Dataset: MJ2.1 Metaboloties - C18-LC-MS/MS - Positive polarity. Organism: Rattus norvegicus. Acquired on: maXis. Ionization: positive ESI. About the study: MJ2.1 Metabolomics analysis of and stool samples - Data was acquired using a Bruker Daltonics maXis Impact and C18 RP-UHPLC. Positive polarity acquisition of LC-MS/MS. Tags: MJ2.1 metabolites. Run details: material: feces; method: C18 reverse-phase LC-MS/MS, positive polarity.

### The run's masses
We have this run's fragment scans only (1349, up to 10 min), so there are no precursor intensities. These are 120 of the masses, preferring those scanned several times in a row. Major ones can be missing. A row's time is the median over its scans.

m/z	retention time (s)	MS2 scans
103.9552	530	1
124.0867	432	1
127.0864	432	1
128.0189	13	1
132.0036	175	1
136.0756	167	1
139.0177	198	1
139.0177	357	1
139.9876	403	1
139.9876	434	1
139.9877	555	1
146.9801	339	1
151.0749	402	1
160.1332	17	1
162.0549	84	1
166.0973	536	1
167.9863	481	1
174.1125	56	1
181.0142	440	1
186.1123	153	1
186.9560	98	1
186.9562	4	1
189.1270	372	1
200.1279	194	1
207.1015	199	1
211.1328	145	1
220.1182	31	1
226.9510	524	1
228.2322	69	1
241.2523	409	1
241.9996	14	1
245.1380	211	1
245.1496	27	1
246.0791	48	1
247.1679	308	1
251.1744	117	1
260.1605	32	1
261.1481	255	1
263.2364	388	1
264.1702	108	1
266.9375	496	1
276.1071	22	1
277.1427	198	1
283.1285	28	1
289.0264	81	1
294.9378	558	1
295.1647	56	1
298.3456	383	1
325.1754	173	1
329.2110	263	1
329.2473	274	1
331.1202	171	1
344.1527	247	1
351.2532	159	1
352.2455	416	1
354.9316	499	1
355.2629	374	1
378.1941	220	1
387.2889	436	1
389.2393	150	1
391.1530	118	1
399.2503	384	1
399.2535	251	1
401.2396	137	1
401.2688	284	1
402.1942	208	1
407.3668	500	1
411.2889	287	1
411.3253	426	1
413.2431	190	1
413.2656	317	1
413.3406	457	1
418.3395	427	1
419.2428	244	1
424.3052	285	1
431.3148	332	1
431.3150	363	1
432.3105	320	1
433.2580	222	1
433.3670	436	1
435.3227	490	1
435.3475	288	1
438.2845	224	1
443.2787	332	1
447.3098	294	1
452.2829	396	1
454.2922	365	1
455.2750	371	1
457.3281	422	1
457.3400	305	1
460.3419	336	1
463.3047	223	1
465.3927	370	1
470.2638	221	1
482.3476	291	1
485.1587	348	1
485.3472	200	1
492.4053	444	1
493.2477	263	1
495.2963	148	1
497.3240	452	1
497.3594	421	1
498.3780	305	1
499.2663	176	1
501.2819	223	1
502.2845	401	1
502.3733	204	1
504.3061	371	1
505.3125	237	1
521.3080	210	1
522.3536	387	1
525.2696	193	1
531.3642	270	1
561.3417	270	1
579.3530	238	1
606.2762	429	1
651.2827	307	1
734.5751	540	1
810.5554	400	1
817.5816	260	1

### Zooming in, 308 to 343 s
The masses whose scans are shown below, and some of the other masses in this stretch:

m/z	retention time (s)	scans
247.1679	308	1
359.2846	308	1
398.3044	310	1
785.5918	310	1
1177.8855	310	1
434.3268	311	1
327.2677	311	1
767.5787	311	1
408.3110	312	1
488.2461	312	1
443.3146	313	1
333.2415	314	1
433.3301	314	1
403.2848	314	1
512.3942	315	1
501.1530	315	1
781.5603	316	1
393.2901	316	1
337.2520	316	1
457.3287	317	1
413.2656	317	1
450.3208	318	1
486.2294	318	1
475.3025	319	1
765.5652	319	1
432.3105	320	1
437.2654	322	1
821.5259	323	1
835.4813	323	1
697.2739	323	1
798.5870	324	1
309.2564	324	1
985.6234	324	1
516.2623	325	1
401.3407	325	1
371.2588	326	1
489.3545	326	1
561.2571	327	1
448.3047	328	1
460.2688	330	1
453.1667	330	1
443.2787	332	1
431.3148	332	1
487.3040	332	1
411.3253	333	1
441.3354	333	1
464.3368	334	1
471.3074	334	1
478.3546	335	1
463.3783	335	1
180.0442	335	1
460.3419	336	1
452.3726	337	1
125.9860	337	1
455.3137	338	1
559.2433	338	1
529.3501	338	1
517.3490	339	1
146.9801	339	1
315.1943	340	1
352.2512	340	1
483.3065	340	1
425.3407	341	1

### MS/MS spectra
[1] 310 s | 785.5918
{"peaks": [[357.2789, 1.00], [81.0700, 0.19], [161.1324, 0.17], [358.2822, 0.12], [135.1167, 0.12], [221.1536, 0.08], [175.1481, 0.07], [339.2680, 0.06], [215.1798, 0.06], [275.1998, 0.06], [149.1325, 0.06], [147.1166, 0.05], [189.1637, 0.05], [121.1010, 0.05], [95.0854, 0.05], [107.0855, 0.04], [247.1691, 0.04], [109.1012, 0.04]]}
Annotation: Ion formula C48H81O8+; adduct and structure open. Likely class: Steroids and steroid derivatives.
Peak formulas, by exact mass: 81.0700 = C6H9+; 95.0854 = C7H11+; 107.0855 = C8H11+; 109.1012 = C8H13+; 121.1010 = C9H13+; 135.1167 = C10H15+; 147.1166 = C11H15+; 149.1325 = C11H17+; 161.1324 = C12H17+; 175.1481 = C13H19+; 189.1637 = C14H21+; 215.1798 = C16H23+; 221.1536 = C14H21O2+; 247.1691 = C16H23O2+; 275.1998 = C18H27O2+; 339.2680 = C24H35O+; 357.2789 = C24H37O2+

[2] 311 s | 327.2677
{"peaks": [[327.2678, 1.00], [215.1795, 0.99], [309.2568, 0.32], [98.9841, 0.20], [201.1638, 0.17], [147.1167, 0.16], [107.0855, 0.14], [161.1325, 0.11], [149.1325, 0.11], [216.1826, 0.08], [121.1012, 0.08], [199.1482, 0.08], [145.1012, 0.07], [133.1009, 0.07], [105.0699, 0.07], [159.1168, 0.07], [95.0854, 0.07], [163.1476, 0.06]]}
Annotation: Ion formula C23H35O+; adduct and structure open.
Peak formulas, by exact mass: 95.0854 = C7H11+; 105.0699 = C8H9+; 107.0855 = C8H11+; 121.1012 = C9H13+; 133.1009 = C10H13+; 145.1012 = C11H13+; 147.1167 = C11H15+; 149.1325 = C11H17+; 159.1168 = C12H15+; 161.1325 = C12H17+; 163.1476 = C12H19+; 199.1482 = C15H19+; 201.1638 = C15H21+; 215.1795 = C16H23+; 309.2568 = C23H33+ (loss of H2O); 327.2678 = C23H35O+ (precursor)

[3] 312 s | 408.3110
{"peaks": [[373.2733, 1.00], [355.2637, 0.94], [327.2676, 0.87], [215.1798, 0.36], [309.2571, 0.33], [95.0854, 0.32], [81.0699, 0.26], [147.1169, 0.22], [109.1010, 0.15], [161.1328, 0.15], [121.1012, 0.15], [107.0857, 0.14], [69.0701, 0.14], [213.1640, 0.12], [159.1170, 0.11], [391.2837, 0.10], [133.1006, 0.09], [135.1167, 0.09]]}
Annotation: Ion formula C24H42NO4+; adduct and structure open. Likely class: Steroids and steroid derivatives.
Peak formulas, by exact mass: 69.0701 = C5H9+; 81.0699 = C6H9+; 95.0854 = C7H11+; 107.0857 = C8H11+; 109.1010 = C8H13+; 121.1012 = C9H13+; 133.1006 = C10H13+; 135.1167 = C10H15+; 147.1169 = C11H15+; 159.1170 = C12H15+; 161.1328 = C12H17+; 213.1640 = C16H21+; 215.1798 = C16H23+; 309.2571 = C23H33+; 327.2676 = C23H35O+; 355.2637 = C24H35O2+ (loss of 2 H2O + NH3); 373.2733 = C24H37O3+ (loss of H2O + NH3); 391.2837 = C24H39O4+ (loss of NH3)

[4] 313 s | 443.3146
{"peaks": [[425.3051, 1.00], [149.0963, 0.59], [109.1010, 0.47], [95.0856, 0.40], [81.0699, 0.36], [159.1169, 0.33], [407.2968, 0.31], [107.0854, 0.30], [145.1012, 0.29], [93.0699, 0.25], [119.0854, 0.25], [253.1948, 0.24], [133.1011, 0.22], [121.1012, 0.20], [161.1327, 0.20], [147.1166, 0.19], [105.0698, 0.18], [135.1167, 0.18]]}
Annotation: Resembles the [M+H]+ spectrum of 9-acetyl-17-hydroxy-10,14-dimethyl-20-oxahexacyclo[11.9.0.0<2,10>.0<4,9>.0<14, 19>.0<19,21>]docosane (CC(=O)C12CCCCC1CC1C3CC4OC45CC(O)CCC5(C)C3CCC12C, m/z 387.2894); the precursor differs by +C3H4O. Ion C28H43O4+, neutral C28H42O4. The link is tentative.
Peak formulas, by exact mass: 81.0699 = C6H9+; 93.0699 = C7H9+; 95.0856 = C7H11+; 105.0698 = C8H9+; 107.0854 = C8H11+; 109.1010 = C8H13+; 119.0854 = C9H11+; 121.1012 = C9H13+; 133.1011 = C10H13+; 135.1167 = C10H15+; 145.1012 = C11H13+; 147.1166 = C11H15+; 149.0963 = C10H13O+; 159.1169 = C12H15+; 161.1327 = C12H17+; 425.3051 = C28H41O3+ (loss of H2O)

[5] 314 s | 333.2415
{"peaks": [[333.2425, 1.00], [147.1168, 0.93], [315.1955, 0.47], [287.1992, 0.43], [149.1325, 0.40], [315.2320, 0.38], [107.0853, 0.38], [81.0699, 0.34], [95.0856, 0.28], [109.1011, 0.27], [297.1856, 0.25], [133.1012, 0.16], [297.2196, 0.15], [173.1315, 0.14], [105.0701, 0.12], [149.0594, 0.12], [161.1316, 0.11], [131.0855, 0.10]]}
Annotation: Ion formula C21H33O3+; adduct and structure open. Likely class: Steroids and steroid derivatives.
Peak formulas, by exact mass: 81.0699 = C6H9+; 95.0856 = C7H11+; 105.0701 = C8H9+; 107.0853 = C8H11+; 109.1011 = C8H13+; 131.0855 = C10H11+; 133.1012 = C10H13+; 147.1168 = C11H15+; 149.0594 = C9H9O2+; 149.1325 = C11H17+; 161.1316 = C12H17+; 173.1315 = C13H17+; 287.1992 = C19H27O2+ (loss of C2H6O); 315.2320 = C21H31O2+ (loss of H2O); 333.2425 = C21H33O3+ (precursor)
Ranked candidates for C21H32O3 [M+H]+: Alfaxalone, CC(=O)C1CCC2C3CCC4CC(O)CCC4(C)C3C(=O)CC12C (14%); 5beta-dihydrodeoxycorticosterone, CC12CCC(=O)CC1CCC1C2CCC2(C)C(C(=O)CO)CCC12 (10%); CC(O)C1CCC2C3C(=O)C=C4CC(O)CCC4(C)C3CCC12C (7%); oxymetholone, CC12CC(=CO)C(=O)CC1CCC1C2CCC2(C)C1CCC2(C)O (5%); not listed (64%)

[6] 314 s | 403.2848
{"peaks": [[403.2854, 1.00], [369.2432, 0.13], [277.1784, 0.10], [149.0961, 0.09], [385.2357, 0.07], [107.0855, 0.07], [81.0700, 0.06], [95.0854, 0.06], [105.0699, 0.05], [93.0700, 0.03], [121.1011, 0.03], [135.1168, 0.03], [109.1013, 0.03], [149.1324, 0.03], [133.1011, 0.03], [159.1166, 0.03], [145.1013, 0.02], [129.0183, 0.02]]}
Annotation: Ion formula C25H39O4+; adduct and structure open.
Peak formulas, by exact mass: 81.0700 = C6H9+; 93.0700 = C7H9+; 95.0854 = C7H11+; 105.0699 = C8H9+; 107.0855 = C8H11+; 109.1013 = C8H13+; 121.1011 = C9H13+; 129.0183 = C5H5O4+; 133.1011 = C10H13+; 135.1168 = C10H15+; 145.1013 = C11H13+; 149.0961 = C10H13O+; 149.1324 = C11H17+; 159.1166 = C12H15+; 369.2432 = C24H33O3+; 403.2854 = C25H39O4+ (precursor)

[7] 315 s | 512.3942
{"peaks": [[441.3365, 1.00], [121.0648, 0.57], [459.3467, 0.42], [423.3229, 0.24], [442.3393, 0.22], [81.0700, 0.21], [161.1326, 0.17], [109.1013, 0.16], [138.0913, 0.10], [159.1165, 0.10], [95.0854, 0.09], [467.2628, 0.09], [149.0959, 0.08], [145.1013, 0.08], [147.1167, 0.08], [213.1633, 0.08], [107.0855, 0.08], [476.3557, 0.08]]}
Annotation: Ion C29H54NO6+, likely [M+NH4]+ of C29H50O6; structure open. Likely class: Steroids and steroid derivatives.
Peak formulas, by exact mass: 81.0700 = C6H9+; 95.0854 = C7H11+; 107.0855 = C8H11+; 109.1013 = C8H13+; 121.0648 = C8H9O+; 145.1013 = C11H13+; 147.1167 = C11H15+; 149.0959 = C10H13O+; 159.1165 = C12H15+; 161.1326 = C12H17+; 213.1633 = C16H21+; 441.3365 = C29H45O3+; 459.3467 = C29H47O4+ (loss of 2 H2O + NH3)

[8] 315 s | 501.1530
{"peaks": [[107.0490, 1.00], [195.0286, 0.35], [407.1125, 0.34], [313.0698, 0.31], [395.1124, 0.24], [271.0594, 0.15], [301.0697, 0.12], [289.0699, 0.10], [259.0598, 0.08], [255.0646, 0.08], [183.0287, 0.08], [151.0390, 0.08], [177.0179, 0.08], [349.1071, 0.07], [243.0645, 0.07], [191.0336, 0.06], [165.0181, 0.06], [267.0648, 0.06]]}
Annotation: Ion C29H25O8+, likely [M+H]+ of C29H24O8; structure open. Likely class: Diarylheptanoids.
Peak formulas, by exact mass: 107.0490 = C7H7O+; 151.0390 = C8H7O3+; 165.0181 = C8H5O4+; 177.0179 = C9H5O4+; 183.0287 = C8H7O5+; 191.0336 = C10H7O4+; 195.0286 = C9H7O5+; 243.0645 = C14H11O4+; 255.0646 = C15H11O4+; 259.0598 = C14H11O5+; 267.0648 = C16H11O4+; 271.0594 = C15H11O5+; 289.0699 = C15H13O6+; 301.0697 = C16H13O6+; 313.0698 = C17H13O6+; 349.1071 = C21H17O5+; 395.1124 = C22H19O7+; 407.1125 = C23H19O7+ (loss of C6H6O)
Ranked candidates for C29H24O8 [M+H]+: gericudranin D, O=C1c2c(O)c(Cc3ccc(O)cc3)c(O)c(Cc3ccc(O)cc3)c2OC(c2ccc(O)cc2)C1O (14%); not listed (86%)

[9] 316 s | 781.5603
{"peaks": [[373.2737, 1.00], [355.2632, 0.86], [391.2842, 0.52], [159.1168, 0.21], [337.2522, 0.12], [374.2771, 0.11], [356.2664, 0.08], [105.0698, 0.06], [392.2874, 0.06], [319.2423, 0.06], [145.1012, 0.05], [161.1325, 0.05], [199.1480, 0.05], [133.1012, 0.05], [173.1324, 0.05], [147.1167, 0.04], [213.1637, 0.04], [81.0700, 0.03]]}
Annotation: Ion formula C48H77O8+; adduct and structure open. Likely class: Steroids and steroid derivatives.
Peak formulas, by exact mass: 105.0698 = C8H9+; 133.1012 = C10H13+; 145.1012 = C11H13+; 159.1168 = C12H15+; 161.1325 = C12H17+; 173.1324 = C13H17+; 199.1480 = C15H19+; 319.2423 = C24H31+; 337.2522 = C24H33O+; 355.2632 = C24H35O2+; 373.2737 = C24H37O3+; 391.2842 = C24H39O4+

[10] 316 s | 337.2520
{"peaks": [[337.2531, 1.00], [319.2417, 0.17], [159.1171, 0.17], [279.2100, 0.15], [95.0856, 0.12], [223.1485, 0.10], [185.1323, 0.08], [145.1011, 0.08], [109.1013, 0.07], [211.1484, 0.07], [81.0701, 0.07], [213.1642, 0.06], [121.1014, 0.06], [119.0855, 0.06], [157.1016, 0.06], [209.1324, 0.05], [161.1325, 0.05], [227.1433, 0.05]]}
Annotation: Tentative composition C24H33O+.
Peak formulas, by exact mass: 81.0701 = C6H9+; 95.0856 = C7H11+; 109.1013 = C8H13+; 119.0855 = C9H11+; 121.1014 = C9H13+; 145.1011 = C11H13+; 157.1016 = C12H13+; 159.1171 = C12H15+; 161.1325 = C12H17+; 185.1323 = C14H17+; 209.1324 = C16H17+; 211.1484 = C16H19+; 213.1642 = C16H21+; 223.1485 = C17H19+; 227.1433 = C16H19O+; 279.2100 = C21H27+ (loss of C3H6O); 319.2417 = C24H31+ (loss of H2O); 337.2531 = C24H33O+ (precursor)

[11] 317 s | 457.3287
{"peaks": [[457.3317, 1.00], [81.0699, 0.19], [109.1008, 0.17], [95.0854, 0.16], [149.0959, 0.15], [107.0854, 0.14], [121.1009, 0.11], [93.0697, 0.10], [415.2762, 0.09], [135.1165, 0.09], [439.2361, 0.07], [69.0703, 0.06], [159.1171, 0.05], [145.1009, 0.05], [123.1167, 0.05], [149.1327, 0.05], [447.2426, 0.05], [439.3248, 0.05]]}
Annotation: Level 3: related to the [M+H]+ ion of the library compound, COC(=O)C1(C)CCC2(C)CCC3(C)C(=C2C1)CC(=O)C1C2(C)CCC(O)C(C)(C)C2CCC13C, with -C2H4 (-28.0313 Da). Ion C29H45O4+, neutral C29H44O4. Treat the relationship as a lead only.
Peak formulas, by exact mass: 69.0703 = C5H9+; 81.0699 = C6H9+; 93.0697 = C7H9+; 95.0854 = C7H11+; 107.0854 = C8H11+; 109.1008 = C8H13+; 121.1009 = C9H13+; 123.1167 = C9H15+; 135.1165 = C10H15+; 145.1009 = C11H13+; 149.0959 = C10H13O+; 149.1327 = C11H17+; 159.1171 = C12H15+; 457.3317 = C29H45O4+ (precursor)

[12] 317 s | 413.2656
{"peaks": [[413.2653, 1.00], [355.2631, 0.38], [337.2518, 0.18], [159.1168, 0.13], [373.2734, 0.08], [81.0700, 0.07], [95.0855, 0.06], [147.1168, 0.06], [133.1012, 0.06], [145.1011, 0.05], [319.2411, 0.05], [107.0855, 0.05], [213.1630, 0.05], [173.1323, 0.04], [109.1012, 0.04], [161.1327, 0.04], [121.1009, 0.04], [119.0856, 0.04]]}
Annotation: Ion formula C24H38NaO4+; adduct and structure open. Likely class: Steroids and steroid derivatives.
Peak formulas, by exact mass: 81.0700 = C6H9+; 95.0855 = C7H11+; 107.0855 = C8H11+; 109.1012 = C8H13+; 119.0856 = C9H11+; 121.1009 = C9H13+; 133.1012 = C10H13+; 145.1011 = C11H13+; 147.1168 = C11H15+; 159.1168 = C12H15+; 161.1327 = C12H17+; 173.1323 = C13H17+; 213.1630 = C16H21+; 319.2411 = C24H31+; 355.2631 = C24H35O2+; 373.2734 = C24H37O3+ (loss of HNaO); 413.2653 = C24H38NaO4+ (precursor)

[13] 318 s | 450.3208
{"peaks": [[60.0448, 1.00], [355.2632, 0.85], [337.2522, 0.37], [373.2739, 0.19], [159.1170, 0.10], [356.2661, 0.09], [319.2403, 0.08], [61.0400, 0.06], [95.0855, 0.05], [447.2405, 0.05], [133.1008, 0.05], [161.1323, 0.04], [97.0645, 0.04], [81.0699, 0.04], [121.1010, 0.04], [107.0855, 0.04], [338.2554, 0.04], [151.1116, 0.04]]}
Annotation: Tentative composition C26H44NO5+. Likely class: Steroids and steroid derivatives.
Peak formulas, by exact mass: 81.0699 = C6H9+; 95.0855 = C7H11+; 97.0645 = C6H9O+; 107.0855 = C8H11+; 121.1010 = C9H13+; 133.1008 = C10H13+; 159.1170 = C12H15+; 161.1323 = C12H17+; 337.2522 = C24H33O+; 355.2632 = C24H35O2+; 373.2739 = C24H37O3+ (loss of C2H7NO2)

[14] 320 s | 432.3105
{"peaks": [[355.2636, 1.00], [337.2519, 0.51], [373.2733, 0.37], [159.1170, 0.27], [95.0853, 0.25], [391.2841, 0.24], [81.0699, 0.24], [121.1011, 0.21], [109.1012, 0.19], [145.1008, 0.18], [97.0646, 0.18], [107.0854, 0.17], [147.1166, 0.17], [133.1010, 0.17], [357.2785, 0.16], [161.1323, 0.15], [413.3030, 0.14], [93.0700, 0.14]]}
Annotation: Tentative composition C26H42NO4+. Another ion of the same compound would help confirm this.
Peak formulas, by exact mass: 81.0699 = C6H9+; 93.0700 = C7H9+; 95.0853 = C7H11+; 97.0646 = C6H9O+; 107.0854 = C8H11+; 109.1012 = C8H13+; 121.1011 = C9H13+; 133.1010 = C10H13+; 145.1008 = C11H13+; 147.1166 = C11H15+; 159.1170 = C12H15+; 161.1323 = C12H17+; 337.2519 = C24H33O+; 355.2636 = C24H35O2+ (loss of C2H7NO2); 357.2785 = C24H37O2+ (loss of C2H5NO2); 373.2733 = C24H37O3+ (loss of C2H5NO); 391.2841 = C24H39O4+ (loss of C2H3N)

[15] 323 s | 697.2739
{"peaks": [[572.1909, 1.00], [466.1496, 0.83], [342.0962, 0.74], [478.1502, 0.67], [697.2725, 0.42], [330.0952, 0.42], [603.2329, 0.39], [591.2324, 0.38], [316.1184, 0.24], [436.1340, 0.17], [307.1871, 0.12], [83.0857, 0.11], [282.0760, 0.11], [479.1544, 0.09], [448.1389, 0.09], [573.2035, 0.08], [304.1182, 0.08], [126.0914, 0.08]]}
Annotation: Small ions: 126.0914 C7H12NO+, 83.0857 C6H11+.

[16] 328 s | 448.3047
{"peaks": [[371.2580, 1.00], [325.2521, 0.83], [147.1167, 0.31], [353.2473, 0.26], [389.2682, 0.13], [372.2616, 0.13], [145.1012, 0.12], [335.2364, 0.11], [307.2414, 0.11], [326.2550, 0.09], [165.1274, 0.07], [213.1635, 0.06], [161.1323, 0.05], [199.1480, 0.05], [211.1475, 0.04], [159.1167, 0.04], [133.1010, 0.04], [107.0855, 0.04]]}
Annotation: Level 3: related to the [M+NH4]+ ion of 6-acetyloxy-7-ethenyl-1,4a,7-trimethyl-3,4,4b,5,6,8,10,10a-octahydro-2H-phenanthrene-1-carboxylic acid, C=CC1(C)CC2=CCC3C(C)(C(=O)O)CCCC3(C)C2CC1OC(C)=O, with +C4H6O (+70.0419 Da). Formula C26H38O5, [M+NH4]+. The formula is firmer than the structure.
Peak formulas, by exact mass: 107.0855 = C8H11+; 133.1010 = C10H13+; 145.1012 = C11H13+; 147.1167 = C11H15+; 159.1167 = C12H15+; 161.1323 = C12H17+; 165.1274 = C11H17O+; 199.1480 = C15H19+; 213.1635 = C16H21+; 325.2521 = C23H33O+; 353.2473 = C24H33O2+; 371.2580 = C24H35O3+ (loss of C2H7NO2)

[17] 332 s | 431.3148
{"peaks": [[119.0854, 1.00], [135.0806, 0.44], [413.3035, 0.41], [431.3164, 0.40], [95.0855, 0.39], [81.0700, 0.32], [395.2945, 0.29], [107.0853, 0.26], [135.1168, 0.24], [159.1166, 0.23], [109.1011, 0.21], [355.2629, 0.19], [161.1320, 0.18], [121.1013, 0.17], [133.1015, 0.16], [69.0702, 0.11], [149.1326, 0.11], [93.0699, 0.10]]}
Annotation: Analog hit: ChenoDeoxyCholic acid | CC(CCC(=O)O)C1CCC2C3C(O)CC4CC(O)CCC4(C)C3CCC12C | [M+H-H2O]+ | delta +56.0262 | +C3H4O. Ion formula C27H43O4+. The scaffold is a hypothesis.
Peak formulas, by exact mass: 69.0702 = C5H9+; 81.0700 = C6H9+; 93.0699 = C7H9+; 95.0855 = C7H11+; 107.0853 = C8H11+; 109.1011 = C8H13+; 119.0854 = C9H11+; 121.1013 = C9H13+; 133.1015 = C10H13+; 135.0806 = C9H11O+; 135.1168 = C10H15+; 149.1326 = C11H17+; 159.1166 = C12H15+; 161.1320 = C12H17+; 395.2945 = C27H39O2+ (loss of 2 H2O); 413.3035 = C27H41O3+ (loss of H2O); 431.3164 = C27H43O4+ (precursor)

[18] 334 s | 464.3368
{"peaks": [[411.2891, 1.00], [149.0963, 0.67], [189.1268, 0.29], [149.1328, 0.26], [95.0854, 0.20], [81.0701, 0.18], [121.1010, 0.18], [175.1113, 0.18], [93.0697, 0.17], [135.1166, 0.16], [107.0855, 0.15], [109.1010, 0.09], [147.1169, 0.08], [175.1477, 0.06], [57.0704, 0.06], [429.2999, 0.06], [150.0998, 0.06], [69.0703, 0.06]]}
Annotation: Ion C27H46NO5+, likely [M+NH4]+ of C27H42O5; structure open.
Peak formulas, by exact mass: 57.0704 = C4H9+; 69.0703 = C5H9+; 81.0701 = C6H9+; 93.0697 = C7H9+; 95.0854 = C7H11+; 107.0855 = C8H11+; 109.1010 = C8H13+; 121.1010 = C9H13+; 135.1166 = C10H15+; 147.1169 = C11H15+; 149.0963 = C10H13O+; 149.1328 = C11H17+; 175.1113 = C12H15O+; 175.1477 = C13H19+; 189.1268 = C13H17O+; 411.2891 = C27H39O3+ (loss of 2 H2O + NH3); 429.2999 = C27H41O4+ (loss of H2O + NH3)

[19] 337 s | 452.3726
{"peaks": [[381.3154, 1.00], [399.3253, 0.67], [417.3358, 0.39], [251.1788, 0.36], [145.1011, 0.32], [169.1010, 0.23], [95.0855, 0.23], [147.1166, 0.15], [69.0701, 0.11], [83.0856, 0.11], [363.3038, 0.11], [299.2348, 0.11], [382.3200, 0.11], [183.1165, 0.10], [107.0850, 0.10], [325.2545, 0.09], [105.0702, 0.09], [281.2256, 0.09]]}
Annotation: Ion C27H50NO4+, likely [M+NH4]+ of C27H46O4; structure open. Likely class: Steroids and steroid derivatives.
Peak formulas, by exact mass: 69.0701 = C5H9+; 83.0856 = C6H11+; 95.0855 = C7H11+; 105.0702 = C8H9+; 107.0850 = C8H11+; 145.1011 = C11H13+; 147.1166 = C11H15+; 169.1010 = C13H13+; 183.1165 = C14H15+; 363.3038 = C27H39+; 381.3154 = C27H41O+; 399.3253 = C27H43O2+ (loss of 2 H2O + NH3); 417.3358 = C27H45O3+ (loss of H2O + NH3)
Ranked candidates for C27H46O4 [M+NH4]+: CC(CO)CCCC(C)C1CCC2C3C(O)C=C4CC(O)CCC4(C)C3CC(O)C12C (8%); 5-Cholestene-3beta,7alpha,12alpha,25-tetrol, CC(CCCC(C)(C)O)C1CCC2C3C(O)C=C4CC(O)CCC4(C)C3CC(O)C12C (5%); not listed (87%)

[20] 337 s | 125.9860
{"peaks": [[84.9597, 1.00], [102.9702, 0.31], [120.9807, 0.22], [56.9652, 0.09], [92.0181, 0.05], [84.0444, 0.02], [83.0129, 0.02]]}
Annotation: Probably not a sample metabolite as such: calcium adduct ion, CaC3H4NO2+.

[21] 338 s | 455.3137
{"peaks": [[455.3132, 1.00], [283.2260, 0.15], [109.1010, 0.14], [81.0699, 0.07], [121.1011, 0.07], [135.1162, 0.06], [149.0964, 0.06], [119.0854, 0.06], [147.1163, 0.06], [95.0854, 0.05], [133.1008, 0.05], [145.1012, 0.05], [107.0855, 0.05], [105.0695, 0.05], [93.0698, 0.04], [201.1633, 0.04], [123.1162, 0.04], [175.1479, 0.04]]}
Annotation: Tentative composition C27H44NaO4+. This scan alone may not settle the call.
Peak formulas, by exact mass: 81.0699 = C6H9+; 93.0698 = C7H9+; 95.0854 = C7H11+; 105.0695 = C8H9+; 107.0855 = C8H11+; 109.1010 = C8H13+; 119.0854 = C9H11+; 121.1011 = C9H13+; 123.1162 = C9H15+; 133.1008 = C10H13+; 135.1162 = C10H15+; 145.1012 = C11H13+; 147.1163 = C11H15+; 149.0964 = C10H13O+; 175.1479 = C13H19+; 201.1633 = C15H21+; 283.2260 = C17H31O3+; 455.3132 = C27H44NaO4+ (precursor)

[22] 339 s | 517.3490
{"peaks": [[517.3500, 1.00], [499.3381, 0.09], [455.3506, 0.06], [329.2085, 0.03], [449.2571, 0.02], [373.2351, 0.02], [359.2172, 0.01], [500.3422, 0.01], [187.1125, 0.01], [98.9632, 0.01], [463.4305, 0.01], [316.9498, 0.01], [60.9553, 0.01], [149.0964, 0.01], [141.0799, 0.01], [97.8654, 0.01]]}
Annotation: Tentative composition C29H50NaO6+.
Peak formulas, by exact mass: 149.0964 = C10H13O+; 187.1125 = C13H15O+; 329.2085 = C19H30NaO3+; 373.2351 = C21H34NaO4+; 455.3506 = C28H48NaO3+ (loss of CH2O3); 499.3381 = C29H48NaO5+ (loss of H2O); 517.3500 = C29H50NaO6+ (precursor)
Ranked candidates for C29H50O6 [M+Na]+: 28-homobrassinolide, CCC(C(C)C)C(O)C(O)C(C)C1CCC2C3COC(=O)C4CC(O)C(O)CC4(C)C3CCC12C (30%); not listed (70%)

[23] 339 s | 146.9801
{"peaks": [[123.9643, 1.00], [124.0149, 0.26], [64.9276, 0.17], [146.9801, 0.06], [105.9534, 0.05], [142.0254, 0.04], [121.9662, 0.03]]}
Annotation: Reads as inorganic or metal-containing ion. This scan alone may not settle the call.

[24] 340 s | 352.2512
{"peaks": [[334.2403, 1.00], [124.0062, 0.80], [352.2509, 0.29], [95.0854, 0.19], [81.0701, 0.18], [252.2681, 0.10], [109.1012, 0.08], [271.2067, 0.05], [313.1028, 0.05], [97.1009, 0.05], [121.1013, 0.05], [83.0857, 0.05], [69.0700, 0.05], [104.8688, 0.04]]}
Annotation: Ion C17H38NO4S+, likely [M+H]+ of C17H37NO4S; structure open. Likely class: Organic sulfonic acids and derivatives.
Peak formulas, by exact mass: 69.0700 = C5H9+; 81.0701 = C6H9+; 83.0857 = C6H11+; 95.0854 = C7H11+; 97.1009 = C7H13+; 109.1012 = C8H13+; 121.1013 = C9H13+; 124.0062 = C2H6NO3S+; 252.2681 = C17H34N+; 334.2403 = C17H36NO3S+ (loss of H2O); 352.2509 = C17H38NO4S+ (precursor)

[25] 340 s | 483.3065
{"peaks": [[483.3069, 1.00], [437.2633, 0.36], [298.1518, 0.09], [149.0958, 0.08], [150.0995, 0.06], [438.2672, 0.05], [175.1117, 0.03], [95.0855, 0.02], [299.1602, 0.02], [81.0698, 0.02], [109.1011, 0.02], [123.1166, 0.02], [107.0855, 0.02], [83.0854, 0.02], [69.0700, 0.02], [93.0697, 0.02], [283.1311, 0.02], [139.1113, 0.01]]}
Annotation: Tentative composition C28H44NaO5+. Another ion of the same compound would help confirm this.

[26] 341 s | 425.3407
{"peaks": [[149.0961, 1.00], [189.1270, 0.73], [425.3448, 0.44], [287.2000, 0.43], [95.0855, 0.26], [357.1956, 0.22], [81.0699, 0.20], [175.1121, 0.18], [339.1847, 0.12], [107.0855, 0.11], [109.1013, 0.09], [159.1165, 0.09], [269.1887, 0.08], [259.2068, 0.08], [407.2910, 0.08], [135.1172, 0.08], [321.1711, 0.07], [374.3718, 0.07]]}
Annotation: [M+H]+ of C29H44O2; best candidate, uncertain: alpha-Tocotrienol, CC(C)=CCCC(C)=CCCC(C)=CCCC1(C)CCc2c(C)c(O)c(C)c(C)c2O1. Likely class: Prenol lipids.
Peak formulas, by exact mass: 81.0699 = C6H9+; 95.0855 = C7H11+; 107.0855 = C8H11+; 109.1013 = C8H13+; 135.1172 = C10H15+; 149.0961 = C10H13O+; 159.1165 = C12H15+; 175.1121 = C12H15O+; 189.1270 = C13H17O+; 259.2068 = C18H27O+; 269.1887 = C19H25O+; 287.2000 = C19H27O2+; 425.3448 = C29H45O2+ (precursor)
Ranked candidates for C29H44O2 [M+H]+: alpha-Tocotrienol, CC(C)=CCCC(C)=CCCC(C)=CCCC1(C)CCc2c(C)c(O)c(C)c(C)c2O1 (61%); not listed (39%)

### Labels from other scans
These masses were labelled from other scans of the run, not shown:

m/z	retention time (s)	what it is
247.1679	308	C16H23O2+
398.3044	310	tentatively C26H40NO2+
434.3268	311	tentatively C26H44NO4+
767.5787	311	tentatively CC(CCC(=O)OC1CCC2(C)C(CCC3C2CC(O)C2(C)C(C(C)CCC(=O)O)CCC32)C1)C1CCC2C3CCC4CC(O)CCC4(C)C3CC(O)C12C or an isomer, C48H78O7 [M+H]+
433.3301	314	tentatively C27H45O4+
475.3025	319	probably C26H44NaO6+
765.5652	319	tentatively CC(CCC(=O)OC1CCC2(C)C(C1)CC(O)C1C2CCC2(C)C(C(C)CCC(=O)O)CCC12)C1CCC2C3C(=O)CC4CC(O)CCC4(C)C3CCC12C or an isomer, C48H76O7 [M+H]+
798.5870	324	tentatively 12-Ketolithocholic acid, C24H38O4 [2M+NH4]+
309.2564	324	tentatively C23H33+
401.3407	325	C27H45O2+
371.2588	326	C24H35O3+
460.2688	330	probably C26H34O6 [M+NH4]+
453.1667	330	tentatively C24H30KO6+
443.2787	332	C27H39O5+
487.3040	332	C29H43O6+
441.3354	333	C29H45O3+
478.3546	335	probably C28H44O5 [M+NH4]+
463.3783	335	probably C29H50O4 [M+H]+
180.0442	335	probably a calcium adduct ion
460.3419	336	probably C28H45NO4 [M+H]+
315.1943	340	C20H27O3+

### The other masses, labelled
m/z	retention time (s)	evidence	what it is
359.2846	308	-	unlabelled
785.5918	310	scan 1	C48H81O8+
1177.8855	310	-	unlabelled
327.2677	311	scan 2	C23H35O+
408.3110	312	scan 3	C24H42NO4+
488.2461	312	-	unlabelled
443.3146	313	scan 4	probably C28H42O4 [M+H]+
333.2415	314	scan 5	C21H33O3+
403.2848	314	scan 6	C25H39O4+
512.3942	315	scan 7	probably C29H50O6 [M+NH4]+
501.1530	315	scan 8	probably C29H24O8 [M+H]+
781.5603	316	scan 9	C48H77O8+
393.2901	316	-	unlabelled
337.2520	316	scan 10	tentatively C24H33O+
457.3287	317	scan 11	probably C29H44O4 [M+H]+
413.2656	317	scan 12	C24H38NaO4+
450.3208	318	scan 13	tentatively C26H44NO5+
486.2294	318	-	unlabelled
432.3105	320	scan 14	tentatively C26H42NO4+
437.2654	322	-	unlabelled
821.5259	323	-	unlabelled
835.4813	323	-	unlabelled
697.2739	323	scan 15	unlabelled
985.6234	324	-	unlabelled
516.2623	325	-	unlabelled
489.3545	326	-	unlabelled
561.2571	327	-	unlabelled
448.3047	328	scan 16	probably C26H38O5 [M+NH4]+
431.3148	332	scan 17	C27H43O4+
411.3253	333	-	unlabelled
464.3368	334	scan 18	probably C27H42O5 [M+NH4]+
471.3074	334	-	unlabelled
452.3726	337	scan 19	probably C27H46O4 [M+NH4]+
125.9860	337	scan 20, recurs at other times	probably a calcium adduct ion (perhaps background, or a peak's tail)
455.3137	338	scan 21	tentatively C27H44NaO4+
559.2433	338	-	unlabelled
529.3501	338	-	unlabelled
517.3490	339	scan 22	tentatively C29H50NaO6+
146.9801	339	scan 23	probably an inorganic or metal-containing ion
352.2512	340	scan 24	probably C17H37NO4S [M+H]+
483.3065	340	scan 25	tentatively C28H44NaO5+
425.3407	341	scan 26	tentatively alpha-Tocotrienol, C29H44O2 [M+H]+